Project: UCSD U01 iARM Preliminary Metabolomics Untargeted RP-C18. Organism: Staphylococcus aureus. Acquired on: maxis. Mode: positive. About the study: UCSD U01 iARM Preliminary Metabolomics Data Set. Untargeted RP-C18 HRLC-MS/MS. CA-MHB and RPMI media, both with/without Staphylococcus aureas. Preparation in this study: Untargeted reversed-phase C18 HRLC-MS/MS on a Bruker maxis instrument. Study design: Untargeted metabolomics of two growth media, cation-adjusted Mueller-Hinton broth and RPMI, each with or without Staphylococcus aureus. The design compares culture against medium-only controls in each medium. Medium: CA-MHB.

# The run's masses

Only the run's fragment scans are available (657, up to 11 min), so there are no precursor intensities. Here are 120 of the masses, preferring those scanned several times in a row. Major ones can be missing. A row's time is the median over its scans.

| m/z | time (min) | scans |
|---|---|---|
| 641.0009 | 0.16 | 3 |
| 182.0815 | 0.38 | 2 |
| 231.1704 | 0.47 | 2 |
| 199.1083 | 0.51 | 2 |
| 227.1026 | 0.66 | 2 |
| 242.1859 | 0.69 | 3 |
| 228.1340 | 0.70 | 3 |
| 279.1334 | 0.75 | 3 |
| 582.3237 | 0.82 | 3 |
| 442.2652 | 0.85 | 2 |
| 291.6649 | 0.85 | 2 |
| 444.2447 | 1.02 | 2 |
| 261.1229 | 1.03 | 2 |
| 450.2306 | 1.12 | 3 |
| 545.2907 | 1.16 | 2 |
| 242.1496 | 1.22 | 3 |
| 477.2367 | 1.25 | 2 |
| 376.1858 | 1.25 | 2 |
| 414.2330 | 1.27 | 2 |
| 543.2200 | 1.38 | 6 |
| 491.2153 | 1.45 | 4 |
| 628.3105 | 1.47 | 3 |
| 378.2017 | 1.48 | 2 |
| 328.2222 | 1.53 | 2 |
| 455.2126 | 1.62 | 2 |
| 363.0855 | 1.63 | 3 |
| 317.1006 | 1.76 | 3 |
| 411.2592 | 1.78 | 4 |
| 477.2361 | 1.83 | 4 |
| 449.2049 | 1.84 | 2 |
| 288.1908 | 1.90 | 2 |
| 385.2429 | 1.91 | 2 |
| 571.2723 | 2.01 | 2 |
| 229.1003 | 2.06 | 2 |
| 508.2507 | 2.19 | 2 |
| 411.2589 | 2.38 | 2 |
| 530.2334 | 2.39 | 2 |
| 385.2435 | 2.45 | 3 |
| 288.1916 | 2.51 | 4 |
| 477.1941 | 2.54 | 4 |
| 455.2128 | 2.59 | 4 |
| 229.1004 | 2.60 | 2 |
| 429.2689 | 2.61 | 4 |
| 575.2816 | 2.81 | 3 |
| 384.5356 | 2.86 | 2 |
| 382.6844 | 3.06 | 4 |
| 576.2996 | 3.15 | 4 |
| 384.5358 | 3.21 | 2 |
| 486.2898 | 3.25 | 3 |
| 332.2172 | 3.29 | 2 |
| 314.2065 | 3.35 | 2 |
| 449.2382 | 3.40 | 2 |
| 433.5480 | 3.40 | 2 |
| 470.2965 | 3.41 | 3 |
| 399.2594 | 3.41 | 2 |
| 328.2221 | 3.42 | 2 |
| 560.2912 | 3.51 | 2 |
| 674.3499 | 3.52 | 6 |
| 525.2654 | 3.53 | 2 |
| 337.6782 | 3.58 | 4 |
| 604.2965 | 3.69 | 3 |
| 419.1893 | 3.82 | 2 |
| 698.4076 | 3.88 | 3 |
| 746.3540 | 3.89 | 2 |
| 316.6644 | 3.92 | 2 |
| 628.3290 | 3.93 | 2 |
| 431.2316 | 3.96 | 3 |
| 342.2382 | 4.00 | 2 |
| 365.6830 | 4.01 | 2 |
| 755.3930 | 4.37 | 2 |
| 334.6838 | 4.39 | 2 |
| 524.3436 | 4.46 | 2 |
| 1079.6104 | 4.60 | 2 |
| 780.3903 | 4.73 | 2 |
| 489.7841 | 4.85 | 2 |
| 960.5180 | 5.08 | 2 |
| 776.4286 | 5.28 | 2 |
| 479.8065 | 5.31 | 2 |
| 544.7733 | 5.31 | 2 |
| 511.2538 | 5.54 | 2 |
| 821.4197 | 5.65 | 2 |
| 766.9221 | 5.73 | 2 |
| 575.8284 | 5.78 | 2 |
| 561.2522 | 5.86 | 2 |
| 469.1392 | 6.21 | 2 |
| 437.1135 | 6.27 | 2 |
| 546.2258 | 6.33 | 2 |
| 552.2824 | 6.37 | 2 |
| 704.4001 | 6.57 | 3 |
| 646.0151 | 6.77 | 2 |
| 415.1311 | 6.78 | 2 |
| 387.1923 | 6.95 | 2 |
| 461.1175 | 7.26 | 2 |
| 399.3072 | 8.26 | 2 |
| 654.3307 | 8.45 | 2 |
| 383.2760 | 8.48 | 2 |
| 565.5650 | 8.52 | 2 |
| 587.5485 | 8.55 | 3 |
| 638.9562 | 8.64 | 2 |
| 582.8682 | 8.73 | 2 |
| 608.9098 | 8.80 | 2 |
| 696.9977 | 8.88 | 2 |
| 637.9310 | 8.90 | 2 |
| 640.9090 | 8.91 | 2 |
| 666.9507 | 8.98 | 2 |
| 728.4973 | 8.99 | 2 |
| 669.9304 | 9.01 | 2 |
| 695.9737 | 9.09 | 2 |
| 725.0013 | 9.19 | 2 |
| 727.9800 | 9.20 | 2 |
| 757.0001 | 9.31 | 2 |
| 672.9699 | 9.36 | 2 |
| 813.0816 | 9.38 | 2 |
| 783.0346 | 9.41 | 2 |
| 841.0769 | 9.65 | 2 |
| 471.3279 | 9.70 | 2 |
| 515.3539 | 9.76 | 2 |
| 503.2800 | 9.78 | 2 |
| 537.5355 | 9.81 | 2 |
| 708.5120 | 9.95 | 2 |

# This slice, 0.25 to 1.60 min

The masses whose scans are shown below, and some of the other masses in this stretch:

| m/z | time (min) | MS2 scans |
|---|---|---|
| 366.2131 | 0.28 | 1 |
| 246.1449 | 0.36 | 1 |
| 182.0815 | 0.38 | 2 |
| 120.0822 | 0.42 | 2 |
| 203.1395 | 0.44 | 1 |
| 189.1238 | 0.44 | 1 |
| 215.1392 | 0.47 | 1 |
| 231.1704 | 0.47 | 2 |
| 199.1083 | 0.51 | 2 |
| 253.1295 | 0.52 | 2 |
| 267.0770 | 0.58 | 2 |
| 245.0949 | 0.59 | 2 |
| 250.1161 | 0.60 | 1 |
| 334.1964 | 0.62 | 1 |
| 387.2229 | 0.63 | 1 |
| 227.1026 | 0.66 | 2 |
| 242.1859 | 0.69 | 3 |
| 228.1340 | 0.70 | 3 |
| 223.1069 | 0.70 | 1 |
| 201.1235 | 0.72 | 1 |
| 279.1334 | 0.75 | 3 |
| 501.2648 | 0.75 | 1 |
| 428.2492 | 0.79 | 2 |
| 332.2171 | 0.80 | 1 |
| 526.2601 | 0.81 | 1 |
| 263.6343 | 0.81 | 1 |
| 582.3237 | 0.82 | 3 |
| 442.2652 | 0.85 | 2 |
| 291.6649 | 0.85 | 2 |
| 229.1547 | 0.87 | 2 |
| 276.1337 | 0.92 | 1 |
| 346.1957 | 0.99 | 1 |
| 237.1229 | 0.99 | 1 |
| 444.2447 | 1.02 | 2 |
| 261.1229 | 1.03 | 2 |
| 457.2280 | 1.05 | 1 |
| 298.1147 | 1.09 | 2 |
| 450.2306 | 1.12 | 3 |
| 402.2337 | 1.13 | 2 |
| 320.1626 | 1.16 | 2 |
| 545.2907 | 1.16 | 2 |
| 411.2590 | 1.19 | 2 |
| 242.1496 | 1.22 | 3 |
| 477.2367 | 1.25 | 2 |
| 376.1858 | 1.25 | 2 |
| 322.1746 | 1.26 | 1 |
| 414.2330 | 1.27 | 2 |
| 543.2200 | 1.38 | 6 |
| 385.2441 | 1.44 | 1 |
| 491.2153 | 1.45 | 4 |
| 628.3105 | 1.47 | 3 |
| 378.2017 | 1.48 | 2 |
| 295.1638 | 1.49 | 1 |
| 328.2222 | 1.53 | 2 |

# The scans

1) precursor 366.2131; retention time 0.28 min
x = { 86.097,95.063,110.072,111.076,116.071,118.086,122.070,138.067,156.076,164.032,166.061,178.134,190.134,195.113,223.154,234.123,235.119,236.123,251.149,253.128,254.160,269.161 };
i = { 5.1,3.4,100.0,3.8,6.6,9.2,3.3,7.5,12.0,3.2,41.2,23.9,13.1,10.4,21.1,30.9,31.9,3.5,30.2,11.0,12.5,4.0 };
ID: C17H28N5O4+; most likely C17H27N5O4 as [M+H]+. No structure assigned. Confidence 0.98.
Annotated peaks: 86.097 C5H12N+; 110.072 C5H8N3+; 116.071 C5H10NO2+; 118.086 C5H12NO2+; 138.067 C6H8N3O+; 156.076 C6H10N3O2+; 166.061 C7H8N3O2+; 178.134 C10H16N3+; 190.134 C11H16N3+; 195.113 C10H15N2O2+; 235.119 C11H15N4O2+; 251.149 C12H19N4O2+; 253.128 C11H17N4O3+; 254.160 C11H20N5O2+
Chance of each structure for C17H27N5O4 [M+H]+: CC(C)CC(N)C(=O)NC(Cc1cnc[nH]1)C(=O)N1CCCC1C(=O)O (47%); CCC(C)C(N)C(=O)NC(Cc1cnc[nH]1)C(=O)N1CCCC1C(=O)O (11%); something else (42%)

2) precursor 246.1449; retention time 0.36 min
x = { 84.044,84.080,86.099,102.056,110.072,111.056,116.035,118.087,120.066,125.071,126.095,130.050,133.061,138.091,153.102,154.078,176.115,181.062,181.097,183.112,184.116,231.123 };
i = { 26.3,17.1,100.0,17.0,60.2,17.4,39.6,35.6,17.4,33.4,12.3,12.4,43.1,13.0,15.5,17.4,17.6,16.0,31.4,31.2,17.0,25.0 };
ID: Fragments with one fitting formula: 118.087 C5H12NO2+, 102.056 C4H8NO2+, 84.080 C5H10N+.

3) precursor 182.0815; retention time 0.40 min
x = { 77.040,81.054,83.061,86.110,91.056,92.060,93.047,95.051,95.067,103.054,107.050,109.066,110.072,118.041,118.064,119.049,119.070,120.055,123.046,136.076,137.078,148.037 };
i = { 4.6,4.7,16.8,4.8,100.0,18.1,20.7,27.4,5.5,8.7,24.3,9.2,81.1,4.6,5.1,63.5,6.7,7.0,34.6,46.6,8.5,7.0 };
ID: C9H12NO3+; most likely C9H11NO3 as [M+H]+. No structure assigned. Confidence 0.80. Class: Carboxylic acids and derivatives.
Annotated peaks: 77.040 C6H5+; 91.056 C7H7+ (C2H5NO3 lost); 95.051 C6H7O+ (C3H5NO2 lost); 103.054 C8H7+ (CH5NO3 lost); 107.050 C7H7O+ (C2H5NO2 lost); 109.066 C7H9O+ (C2H3NO2 lost); 118.064 C8H8N+ (CH2O2 + H2O lost); 119.049 C8H7O+ (CH5NO2 lost); 123.046 C7H7O2+ (C2H5NO lost); 136.076 C8H10NO+ (CH2O2 lost)
Chance of each structure for C9H11NO3 [M+H]+: Tyrosine, NC(Cc1ccc(O)cc1)C(=O)O (36%); o-Tyrosine, NC(Cc1ccccc1O)C(=O)O (10%); something else (54%)

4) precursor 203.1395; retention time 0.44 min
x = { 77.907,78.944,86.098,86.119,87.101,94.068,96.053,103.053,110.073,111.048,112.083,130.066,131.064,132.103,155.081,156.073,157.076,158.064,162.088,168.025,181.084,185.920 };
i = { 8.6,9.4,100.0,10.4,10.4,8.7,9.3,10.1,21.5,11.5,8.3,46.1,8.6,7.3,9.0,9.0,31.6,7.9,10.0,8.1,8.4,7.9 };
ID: C9H19N2O3+; most likely C9H18N2O3 as [M+H]+. No structure assigned. This scan alone may not settle the call. Confidence 0.76.
Annotated peaks: 86.098 C5H12N+; 103.053 C8H7+; 132.103 C6H14NO2+ (C3H5NO lost); 155.081 C7H11N2O2+
Chance of each structure for C9H18N2O3 [M+H]+: H-Beta-Ala-Leu-OH, CC(C)CC(NC(=O)CCN)C(=O)O (5%); Ala-Leu, CC(C)CC(NC(=O)C(C)N)C(=O)O (4%); Leu-ala, CC(C)CC(N)C(=O)NC(C)C(=O)O (4%); something else (87%)

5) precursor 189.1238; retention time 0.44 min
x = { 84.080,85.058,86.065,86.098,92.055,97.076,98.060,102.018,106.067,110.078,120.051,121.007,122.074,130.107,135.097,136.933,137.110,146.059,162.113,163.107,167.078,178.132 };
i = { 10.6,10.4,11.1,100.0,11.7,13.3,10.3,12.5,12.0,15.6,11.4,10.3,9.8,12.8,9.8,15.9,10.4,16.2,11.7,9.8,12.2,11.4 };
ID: Best ion formula, uncertain: C8H17N2O3+.

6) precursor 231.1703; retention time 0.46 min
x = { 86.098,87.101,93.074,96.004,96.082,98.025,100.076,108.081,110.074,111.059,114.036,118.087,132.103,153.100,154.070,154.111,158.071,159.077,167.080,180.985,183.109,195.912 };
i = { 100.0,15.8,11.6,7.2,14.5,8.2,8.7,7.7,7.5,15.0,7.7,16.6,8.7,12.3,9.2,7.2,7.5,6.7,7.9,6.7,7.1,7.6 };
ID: C11H23N2O3+; most likely C11H22N2O3 as [M+H]+. No structure assigned. Confidence 0.80. Class: Carboxylic acids and derivatives.
Annotated peaks: 86.098 C5H12N+; 96.082 C6H10N+; 98.025 C4H4NO2+; 100.076 C5H10NO+; 108.081 C7H10N+; 118.087 C5H12NO2+; 132.103 C6H14NO2+ (C5H9NO lost); 159.077 C6H11N2O3+ (C5H12 lost)

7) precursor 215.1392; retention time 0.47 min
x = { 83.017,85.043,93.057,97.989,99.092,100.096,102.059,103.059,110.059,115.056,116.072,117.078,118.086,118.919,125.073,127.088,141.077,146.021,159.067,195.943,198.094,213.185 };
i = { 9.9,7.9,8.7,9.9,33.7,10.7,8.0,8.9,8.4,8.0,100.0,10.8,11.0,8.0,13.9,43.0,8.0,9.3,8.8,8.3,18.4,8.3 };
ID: Fragments with one fitting formula: 125.073 C6H9N2O+, 118.086 C5H12NO2+, 116.072 C5H10NO2+, 99.092 C5H11N2+. Formula candidates: C10H19N2O3+ 0.38.

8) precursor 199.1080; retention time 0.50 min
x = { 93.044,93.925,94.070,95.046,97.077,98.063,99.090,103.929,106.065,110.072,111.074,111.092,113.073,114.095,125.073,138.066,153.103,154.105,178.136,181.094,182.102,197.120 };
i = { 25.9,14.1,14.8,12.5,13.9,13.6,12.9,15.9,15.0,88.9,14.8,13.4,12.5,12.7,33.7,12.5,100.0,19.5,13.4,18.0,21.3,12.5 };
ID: C9H15N2O3+; most likely C9H14N2O3 as [M+H]+. No structure assigned. Confidence 0.74.
Annotated peaks: 93.044 C5H5N2+; 97.077 C5H9N2+; 99.090 C5H11N2+; 106.065 C7H8N+ (C2H7NO3 lost); 111.092 C6H11N2+ (C3H4O3 lost); 113.073 C5H9N2O+ (C4H6O2 lost); 125.073 C6H9N2O+ (C3H6O2 lost); 153.103 C8H13N2O+ (CH2O2 lost)

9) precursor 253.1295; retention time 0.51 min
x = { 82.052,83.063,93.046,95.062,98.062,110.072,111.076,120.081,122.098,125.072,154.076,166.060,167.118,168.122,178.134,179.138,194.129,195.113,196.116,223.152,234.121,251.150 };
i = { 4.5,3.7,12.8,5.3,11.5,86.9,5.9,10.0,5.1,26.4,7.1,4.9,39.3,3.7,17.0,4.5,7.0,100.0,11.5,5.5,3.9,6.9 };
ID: C11H17N4O3+; most likely C11H16N4O3 as [M+H]+. No structure assigned. Confidence 0.79. Class: Carboxylic acids and derivatives. This scan alone may not settle the call.
Annotated peaks: 93.046 C5H5N2+; 95.062 C5H7N2+; 98.062 C5H8NO+; 110.072 C5H8N3+; 120.081 C8H10N+; 122.098 C8H12N+; 125.072 C6H9N2O+; 166.060 C7H8N3O2+ (C4H9NO lost); 167.118 C9H15N2O+ (C2H2N2O2 lost); 178.134 C10H16N3+ (CHNO3 lost); 194.129 C10H16N3O+ (CHNO2 lost); 195.113 C10H15N2O2+ (CH2N2O lost)
Chance of each structure for C11H16N4O3 [M+H]+: Histidylproline, NC(Cc1c[nH]cn1)C(=O)N1CCCC1C(=O)O (8%); Pro-His, O=C(O)C(Cc1cnc[nH]1)NC(=O)C1CCCN1 (3%); something else (89%)

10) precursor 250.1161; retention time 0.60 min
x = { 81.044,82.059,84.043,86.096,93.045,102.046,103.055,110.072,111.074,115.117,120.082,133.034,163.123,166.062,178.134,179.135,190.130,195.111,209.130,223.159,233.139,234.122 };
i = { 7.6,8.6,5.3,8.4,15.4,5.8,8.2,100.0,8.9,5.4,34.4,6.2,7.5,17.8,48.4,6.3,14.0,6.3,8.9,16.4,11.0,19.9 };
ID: C10H17N3NaO3+; most likely C10H17N3O3 as [M+Na]+. No structure assigned. Confidence 0.91. Class: Carboxylic acids and derivatives. Another ion of the same compound would help confirm this.
Annotated peaks: 86.096 C5H12N+; 93.045 C5H5N2+; 103.055 C8H7+; 110.072 C5H8N3+; 120.082 C8H10N+; 163.123 C10H15N2+ (H2NNaO3 lost); 195.111 C8H16N2NaO2+ (C2HNO lost)

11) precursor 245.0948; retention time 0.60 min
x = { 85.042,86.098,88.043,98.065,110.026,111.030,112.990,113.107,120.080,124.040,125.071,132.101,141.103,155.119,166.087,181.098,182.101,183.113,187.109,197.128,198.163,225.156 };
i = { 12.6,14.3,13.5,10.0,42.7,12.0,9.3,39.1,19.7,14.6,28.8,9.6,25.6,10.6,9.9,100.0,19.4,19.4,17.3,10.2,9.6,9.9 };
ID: [M+H]+ of C10H16N2O3S; a weak lead is Cyclo(L-Pro-OMet), C[S+]([O-])CCC1NC(=O)C2CCCN2C1=O or something close to it. Confidence 0.56. Class: Carboxylic acids and derivatives. This scan alone may not settle the call.
Annotated peaks: 86.098 C5H12N+; 110.026 C5H4NO2+; 113.107 C6H13N2+; 120.080 C8H10N+; 124.040 C6H6NO2+; 125.071 C6H9N2O+; 132.101 C6H14NO2+; 141.103 C7H13N2O+; 155.119 C8H15N2O+ (C2H2O2S lost); 166.087 C9H12NO2+ (CH5NOS lost); 181.098 C9H13N2O2+ (CH4OS lost); 183.113 C9H15N2O2+ (CH2OS lost); 187.109 C8H15N2O3+ (C2H2S lost); 197.128 C10H17N2O2+ (OS lost)

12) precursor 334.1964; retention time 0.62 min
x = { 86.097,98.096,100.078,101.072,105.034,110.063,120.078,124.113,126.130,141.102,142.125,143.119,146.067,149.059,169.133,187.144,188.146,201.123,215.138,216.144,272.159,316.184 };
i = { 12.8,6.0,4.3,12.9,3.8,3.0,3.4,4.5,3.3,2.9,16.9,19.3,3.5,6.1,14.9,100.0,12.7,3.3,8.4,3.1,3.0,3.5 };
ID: C14H28N3O6+; most likely C14H27N3O6 as [M+H]+. No structure assigned. Confidence 0.96. Class: Polypeptides.
Annotated peaks: 86.097 C5H12N+; 98.096 C6H12N+; 100.078 C5H10NO+; 101.072 C4H9N2O+; 124.113 C8H14N+; 142.125 C8H16NO+; 143.119 C7H15N2O+; 169.133 C9H17N2O+; 187.144 C9H19N2O2+; 215.138 C10H19N2O3+

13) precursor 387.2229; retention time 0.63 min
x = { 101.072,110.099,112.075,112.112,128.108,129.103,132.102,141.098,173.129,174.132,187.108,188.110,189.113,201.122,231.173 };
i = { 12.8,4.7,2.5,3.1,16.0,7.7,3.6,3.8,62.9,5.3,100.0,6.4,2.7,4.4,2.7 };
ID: C17H31N4O6+; most likely C17H30N4O6 as [M+H]+. No structure assigned. Confidence 0.93.
Annotated peaks: 101.072 C4H9N2O+; 128.108 C7H14NO+; 129.103 C6H13N2O+; 173.129 C8H17N2O2+; 187.108 C8H15N2O3+; 201.122 C9H17N2O3+

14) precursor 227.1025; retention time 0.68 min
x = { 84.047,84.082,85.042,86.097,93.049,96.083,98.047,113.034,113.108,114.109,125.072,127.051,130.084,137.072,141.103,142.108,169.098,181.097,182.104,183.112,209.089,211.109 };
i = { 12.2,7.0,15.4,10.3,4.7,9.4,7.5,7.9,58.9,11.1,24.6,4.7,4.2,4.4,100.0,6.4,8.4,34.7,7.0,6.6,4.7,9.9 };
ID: [M+H]+ of C10H14N2O4; a weak lead is Cyclo(Pro-Glu), O=C(O)CCC1NC(=O)C2CCCN2C1=O or something close to it. Confidence 0.50. Class: Carboxylic acids and derivatives.
Annotated peaks: 84.082 C5H10N+; 86.097 C5H12N+; 96.083 C6H10N+; 113.034 C4H5N2O2+; 113.108 C6H13N2+; 125.072 C6H9N2O+; 127.051 C5H7N2O2+; 137.072 C7H9N2O+ (C3H6O3 lost); 141.103 C7H13N2O+ (C3H2O3 lost); 169.098 C8H13N2O2+ (C2H2O2 lost); 181.097 C9H13N2O2+ (CH2O2 lost); 183.112 C9H15N2O2+ (CO2 lost)
Chance of each structure for C10H14N2O4 [M+H]+: Cyclo(Pro-Glu), O=C(O)CCC1NC(=O)C2CCCN2C1=O (30%); something else (70%)

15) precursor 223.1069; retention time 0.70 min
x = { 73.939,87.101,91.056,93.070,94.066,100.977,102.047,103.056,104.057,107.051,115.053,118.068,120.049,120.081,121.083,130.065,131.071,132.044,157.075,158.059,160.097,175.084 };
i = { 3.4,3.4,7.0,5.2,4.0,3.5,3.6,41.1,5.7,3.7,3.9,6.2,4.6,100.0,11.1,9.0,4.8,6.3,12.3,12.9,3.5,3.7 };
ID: C11H15N2O3+; most likely C11H14N2O3 as [M+H]+. No structure assigned. Confidence 0.83. Class: Carboxylic acids and derivatives.
Annotated peaks: 91.056 C7H7+; 93.070 C7H9+; 103.056 C8H7+; 120.081 C8H10N+; 130.065 C9H8N+ (C2H7NO3 lost); 131.071 C6H11O3+ (C5H4N2 lost); 132.044 C8H6NO+ (C3H9NO2 lost); 157.075 C10H9N2+

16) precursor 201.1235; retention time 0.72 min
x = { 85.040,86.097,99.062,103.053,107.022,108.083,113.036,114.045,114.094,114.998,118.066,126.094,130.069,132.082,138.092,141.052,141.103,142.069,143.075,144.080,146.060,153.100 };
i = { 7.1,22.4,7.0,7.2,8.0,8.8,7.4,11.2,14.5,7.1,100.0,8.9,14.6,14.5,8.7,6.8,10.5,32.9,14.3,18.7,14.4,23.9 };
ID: Neutral losses: C2H4O2 to 141.103. Fragments with one fitting formula: 108.083 C7H10N+, 86.097 C5H12N+, 85.040 C3H5N2O+.

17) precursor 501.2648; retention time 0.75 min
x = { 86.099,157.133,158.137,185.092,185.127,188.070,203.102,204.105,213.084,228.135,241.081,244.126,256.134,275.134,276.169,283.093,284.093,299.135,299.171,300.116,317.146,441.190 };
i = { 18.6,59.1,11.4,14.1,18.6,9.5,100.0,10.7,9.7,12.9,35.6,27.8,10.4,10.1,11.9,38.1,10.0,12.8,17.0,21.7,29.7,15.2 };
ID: C21H37N6O8+; most likely C21H36N6O8 as [M+H]+. No structure assigned. Confidence 0.95. Class: Polypeptides.
Annotated peaks: 157.133 C8H17N2O+; 185.092 C8H13N2O3+; 188.070 C11H10NO2+; 213.084 C4H13N4O6+; 228.135 C10H18N3O3+; 244.126 C5H18N5O6+; 256.134 C16H18NO2+; 283.093 C12H15N2O6+; 300.116 C7H18N5O8+
Chance of each structure for C21H36N6O8 [M+H]+: CC(C)CC(NC(=O)C(C)N)C(=O)NC(CC(N)=O)C(=O)N1CCCC1C(=O)NC(CO)C(=O)O (in silico) (7%); CCC(C)C(NC(=O)C(C)N)C(=O)NC(CC(N)=O)C(=O)N1CCCC1C(=O)NC(CO)C(=O)O (in silico) (4%); something else (89%)

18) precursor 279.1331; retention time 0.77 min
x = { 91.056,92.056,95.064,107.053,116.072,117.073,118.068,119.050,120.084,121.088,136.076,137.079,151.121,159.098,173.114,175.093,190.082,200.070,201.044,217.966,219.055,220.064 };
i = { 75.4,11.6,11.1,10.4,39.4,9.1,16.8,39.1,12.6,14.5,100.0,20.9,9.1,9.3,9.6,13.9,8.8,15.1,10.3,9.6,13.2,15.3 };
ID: Best ion formula, uncertain: C14H19N2O4+. Confidence 0.59. Class: Carboxylic acids and derivatives.
Annotated peaks: 91.056 C7H7+; 116.072 C5H10NO2+; 119.050 C8H7O+; 121.088 C5H13O3+; 136.076 C8H10NO+; 200.070 C12H10NO2+

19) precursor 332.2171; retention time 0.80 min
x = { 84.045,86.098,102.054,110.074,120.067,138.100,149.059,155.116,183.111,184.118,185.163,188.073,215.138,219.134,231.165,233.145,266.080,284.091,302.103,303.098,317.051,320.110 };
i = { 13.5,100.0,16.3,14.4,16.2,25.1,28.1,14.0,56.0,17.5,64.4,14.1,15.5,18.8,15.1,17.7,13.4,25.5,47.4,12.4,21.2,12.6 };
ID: Best ion formula, uncertain: C15H30N3O5+. The call may need more than this one scan.

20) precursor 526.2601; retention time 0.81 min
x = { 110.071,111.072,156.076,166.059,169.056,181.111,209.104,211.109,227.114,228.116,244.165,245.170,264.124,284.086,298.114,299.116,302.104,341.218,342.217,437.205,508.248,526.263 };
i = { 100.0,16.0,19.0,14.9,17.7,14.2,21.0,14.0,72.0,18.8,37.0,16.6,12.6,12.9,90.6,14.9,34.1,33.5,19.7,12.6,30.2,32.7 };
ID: [M+H]+ of C22H35N7O8; a weak lead is CC(C)CC(NC(=O)CNC(=O)C(N)CCC(=O)O)C(=O)NC(Cc1cnc[nH]1)C(=O)NC(C)C(=O)O or something close to it. Confidence 0.51. Class: Polypeptides. This scan alone may not settle the call.
Annotated peaks: 110.071 C5H8N3+; 211.109 C10H15N2O3+; 244.165 C11H22N3O3+; 437.205 C20H29N4O7+ (C2H7N3O lost); 508.248 C22H34N7O7+ (H2O lost); 526.263 precursor
Chance of each structure for C22H35N7O8 [M+H]+: CC(C)CC(NC(=O)CNC(=O)C(N)CCC(=O)O)C(=O)NC(Cc1cnc[nH]1)C(=O)NC(C)C(=O)O (20%); something else (80%)

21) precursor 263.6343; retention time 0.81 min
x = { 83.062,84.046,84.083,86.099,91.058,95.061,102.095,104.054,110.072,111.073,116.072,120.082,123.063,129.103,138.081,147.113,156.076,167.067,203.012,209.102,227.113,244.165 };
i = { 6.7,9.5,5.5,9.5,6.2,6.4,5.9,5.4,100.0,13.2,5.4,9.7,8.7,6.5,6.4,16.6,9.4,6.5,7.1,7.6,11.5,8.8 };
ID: No annotation.

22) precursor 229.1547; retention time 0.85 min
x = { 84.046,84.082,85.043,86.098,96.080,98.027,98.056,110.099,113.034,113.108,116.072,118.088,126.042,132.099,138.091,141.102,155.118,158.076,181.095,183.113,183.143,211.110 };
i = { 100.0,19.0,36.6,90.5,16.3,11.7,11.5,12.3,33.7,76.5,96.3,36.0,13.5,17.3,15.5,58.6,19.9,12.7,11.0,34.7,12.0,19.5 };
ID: Best ion formula, uncertain: C11H21N2O3+. Confidence 0.57. Class: Carboxylic acids and derivatives.
Annotated peaks: 84.046 C4H6NO+; 84.082 C5H10N+; 86.098 C5H12N+; 96.080 C6H10N+; 113.034 C4H5N2O2+; 113.108 C6H13N2+; 116.072 C5H10NO2+; 118.088 C5H12NO2+; 138.091 C8H12NO+ (C3H9NO2 lost); 141.102 C7H13N2O+ (C4H8O2 lost); 155.118 C8H15N2O+ (C3H6O2 lost); 183.113 C9H15N2O2+ (C2H6O lost)

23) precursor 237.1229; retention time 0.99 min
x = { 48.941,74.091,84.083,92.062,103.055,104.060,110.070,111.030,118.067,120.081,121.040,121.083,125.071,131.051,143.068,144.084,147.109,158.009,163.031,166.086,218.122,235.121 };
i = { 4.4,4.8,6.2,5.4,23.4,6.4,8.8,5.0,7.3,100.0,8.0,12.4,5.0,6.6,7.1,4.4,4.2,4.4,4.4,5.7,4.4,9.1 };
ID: C12H17N2O3+; most likely C12H16N2O3 as [M+H]+. No structure assigned. Confidence 0.90. Class: Carboxylic acids and derivatives.
Annotated peaks: 103.055 C8H7+; 118.067 C8H8N+; 120.081 C8H10N+; 121.040 C6H5N2O+; 125.071 C6H9N2O+; 131.051 C9H7O+; 166.086 C9H12NO2+ (C3H5NO lost)
Chance of each structure for C12H16N2O3 [M+H]+: beta-Ala-Phe, NCCC(=O)NC(Cc1ccccc1)C(=O)O (19%); 2-(ethylcarbamoylamino)-3-phenylpropanoic acid, CCNC(=O)NC(Cc1ccccc1)C(=O)O (5%); Ala-phe, CC(N)C(=O)NC(Cc1ccccc1)C(=O)O (4%); something else (72%)

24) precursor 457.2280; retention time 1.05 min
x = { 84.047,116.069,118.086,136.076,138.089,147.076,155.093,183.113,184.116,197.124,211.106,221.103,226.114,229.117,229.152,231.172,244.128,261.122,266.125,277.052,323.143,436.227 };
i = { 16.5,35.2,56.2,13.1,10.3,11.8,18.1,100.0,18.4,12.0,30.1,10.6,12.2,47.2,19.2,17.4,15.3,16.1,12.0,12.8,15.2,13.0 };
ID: Composition C20H33N4O8+; not identified further. Confidence 0.94. Class: Carboxylic acids and derivatives. Another ion of the same compound would help confirm this.
Annotated peaks: 118.086 C5H12NO2+; 136.076 C8H10NO+; 138.089 C3H12N3O3+; 147.076 C5H11N2O3+; 155.093 C6H11N4O+; 183.113 C9H15N2O2+; 197.124 C5H17N4O4+; 211.106 C5H15N4O5+; 231.172 C11H23N2O3+; 244.128 C10H18N3O4+; 266.125 C10H20NO7+

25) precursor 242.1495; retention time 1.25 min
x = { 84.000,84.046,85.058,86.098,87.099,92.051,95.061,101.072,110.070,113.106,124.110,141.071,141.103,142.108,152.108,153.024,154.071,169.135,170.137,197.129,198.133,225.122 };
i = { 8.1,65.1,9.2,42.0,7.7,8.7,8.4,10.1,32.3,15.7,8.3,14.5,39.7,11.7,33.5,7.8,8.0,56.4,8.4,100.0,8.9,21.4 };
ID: C11H20N3O3+; most likely C11H19N3O3 as [M+H]+. No structure assigned. Confidence 0.94. Class: Carboxylic acids and derivatives.
Annotated peaks: 84.046 C4H6NO+; 86.098 C5H12N+; 92.051 C6H6N+; 95.061 C5H7N2+; 101.072 C4H9N2O+; 110.070 C5H8N3+; 141.103 C7H13N2O+; 152.108 C9H14NO+ (C2H6N2O2 lost); 169.135 C9H17N2O+ (C2H3NO2 lost); 197.129 C10H17N2O2+ (CH3NO lost); 225.122 C11H17N2O3+ (NH3 lost)
Chance of each structure for C11H19N3O3 [M+H]+: CC(C)CC1NC(=O)C(CCC(N)=O)NC1=O (51%); 3-(5-butan-2-yl-3,6-dioxopiperazin-2-yl)propanamide, CCC(C)C1NC(=O)C(CCC(N)=O)NC1=O (in silico) (4%); something else (45%)

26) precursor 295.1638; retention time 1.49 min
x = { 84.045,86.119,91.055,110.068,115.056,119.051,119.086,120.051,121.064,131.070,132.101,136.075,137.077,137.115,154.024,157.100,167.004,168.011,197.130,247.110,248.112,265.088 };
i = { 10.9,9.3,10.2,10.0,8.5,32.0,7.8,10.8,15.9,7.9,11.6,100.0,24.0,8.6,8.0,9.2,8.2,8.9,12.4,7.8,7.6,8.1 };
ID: C15H23N2O4+; most likely C15H22N2O4 as [M+H]+. No structure assigned. Confidence 0.81. Class: Carboxylic acids and derivatives.
Annotated peaks: 84.045 C4H6NO+; 91.055 C7H7+; 115.056 C9H7+; 119.051 C8H7O+; 119.086 C9H11+; 121.064 C8H9O+; 131.070 C6H11O3+; 132.101 C6H14NO2+; 136.075 C8H10NO+; 157.100 C12H13+; 197.130 C10H17N2O2+ (C5H6O2 lost); 247.110 C13H15N2O3+

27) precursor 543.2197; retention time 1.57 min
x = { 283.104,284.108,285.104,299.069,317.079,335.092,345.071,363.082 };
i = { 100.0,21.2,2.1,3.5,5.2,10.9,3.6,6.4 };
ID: Composition C28H32N4NaO6+; not identified further. Confidence 0.98. Class: Carboxylic acids and derivatives.
Annotated peaks: 363.082 C19H16NaO6+

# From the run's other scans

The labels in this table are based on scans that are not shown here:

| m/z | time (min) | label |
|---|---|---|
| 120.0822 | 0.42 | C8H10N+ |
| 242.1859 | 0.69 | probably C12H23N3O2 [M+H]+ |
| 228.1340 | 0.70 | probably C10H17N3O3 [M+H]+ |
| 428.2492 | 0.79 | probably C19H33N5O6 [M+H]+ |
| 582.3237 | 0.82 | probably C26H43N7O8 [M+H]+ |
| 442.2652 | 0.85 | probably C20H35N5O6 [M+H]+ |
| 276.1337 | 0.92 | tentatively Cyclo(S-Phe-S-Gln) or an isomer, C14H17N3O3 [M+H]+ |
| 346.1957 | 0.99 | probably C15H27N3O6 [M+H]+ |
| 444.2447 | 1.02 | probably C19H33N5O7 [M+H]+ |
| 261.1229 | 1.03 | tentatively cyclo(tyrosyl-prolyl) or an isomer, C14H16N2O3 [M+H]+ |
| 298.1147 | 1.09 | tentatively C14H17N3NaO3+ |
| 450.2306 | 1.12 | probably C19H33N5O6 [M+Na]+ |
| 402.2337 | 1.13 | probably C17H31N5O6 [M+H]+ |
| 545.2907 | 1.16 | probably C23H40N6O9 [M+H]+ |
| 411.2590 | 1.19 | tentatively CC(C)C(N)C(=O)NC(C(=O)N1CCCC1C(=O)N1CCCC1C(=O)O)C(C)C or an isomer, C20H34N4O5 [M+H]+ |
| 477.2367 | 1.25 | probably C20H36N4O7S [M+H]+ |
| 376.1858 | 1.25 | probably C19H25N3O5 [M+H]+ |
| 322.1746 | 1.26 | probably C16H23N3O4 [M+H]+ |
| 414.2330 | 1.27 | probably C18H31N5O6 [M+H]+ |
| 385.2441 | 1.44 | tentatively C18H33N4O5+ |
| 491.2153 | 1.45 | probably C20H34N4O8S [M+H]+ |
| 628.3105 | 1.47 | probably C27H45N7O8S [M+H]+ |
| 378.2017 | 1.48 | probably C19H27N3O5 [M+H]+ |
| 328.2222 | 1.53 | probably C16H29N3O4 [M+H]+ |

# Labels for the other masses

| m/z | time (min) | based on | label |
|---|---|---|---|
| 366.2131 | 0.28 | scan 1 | probably C17H27N5O4 [M+H]+ |
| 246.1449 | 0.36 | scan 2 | no label |
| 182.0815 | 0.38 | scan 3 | probably C9H11NO3 [M+H]+ |
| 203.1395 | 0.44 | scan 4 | probably C9H18N2O3 [M+H]+ |
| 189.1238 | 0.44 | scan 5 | tentatively C8H17N2O3+ |
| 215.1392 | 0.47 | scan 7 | no label |
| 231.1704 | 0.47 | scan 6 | probably C11H22N2O3 [M+H]+ |
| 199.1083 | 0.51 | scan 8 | probably C9H14N2O3 [M+H]+ |
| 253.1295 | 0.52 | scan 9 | probably C11H16N4O3 [M+H]+ |
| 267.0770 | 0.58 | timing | probably [M+Na]+ of the molecule that gives 245.0949 (tentatively Cyclo(L-Pro-OMet) or an isomer) |
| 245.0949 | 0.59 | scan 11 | tentatively Cyclo(L-Pro-OMet) or an isomer, C10H16N2O3S [M+H]+ |
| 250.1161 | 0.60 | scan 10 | probably C10H17N3O3 [M+Na]+ |
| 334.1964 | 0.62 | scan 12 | probably C14H27N3O6 [M+H]+ |
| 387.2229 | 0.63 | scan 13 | probably C17H30N4O6 [M+H]+ |
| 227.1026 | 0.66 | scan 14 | tentatively Cyclo(Pro-Glu) or an isomer, C10H14N2O4 [M+H]+ |
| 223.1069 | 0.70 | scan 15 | probably C11H14N2O3 [M+H]+ |
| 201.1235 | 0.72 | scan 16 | no label |
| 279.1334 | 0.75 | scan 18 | tentatively C14H19N2O4+ |
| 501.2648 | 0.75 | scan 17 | probably C21H36N6O8 [M+H]+ |
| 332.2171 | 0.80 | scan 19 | tentatively C15H30N3O5+ |
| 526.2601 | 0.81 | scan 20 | tentatively CC(C)CC(NC(=O)CNC(=O)C(N)CCC(=O)O)C(=O)NC(Cc1cnc[nH]1)C(=O)NC(C)C(=O)O or an isomer, C22H35N7O8 [M+H]+ |
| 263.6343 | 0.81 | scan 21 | no label |
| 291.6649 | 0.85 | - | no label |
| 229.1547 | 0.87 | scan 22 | tentatively C11H21N2O3+ |
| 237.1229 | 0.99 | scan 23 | probably C12H16N2O3 [M+H]+ |
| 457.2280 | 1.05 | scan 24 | probably C20H33N4O8+ |
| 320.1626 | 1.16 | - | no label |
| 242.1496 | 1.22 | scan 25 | probably C11H19N3O3 [M+H]+ |
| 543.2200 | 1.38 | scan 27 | C28H32N4NaO6+ |
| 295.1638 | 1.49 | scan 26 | probably C15H22N2O4 [M+H]+ |

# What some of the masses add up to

- At 0.59 min, 2 masses probably come from one molecule, tentatively Cyclo(L-Pro-OMet) or an isomer (C10H16N2O3S): 245.0949 [M+H]+ and 267.0770 [M+Na]+.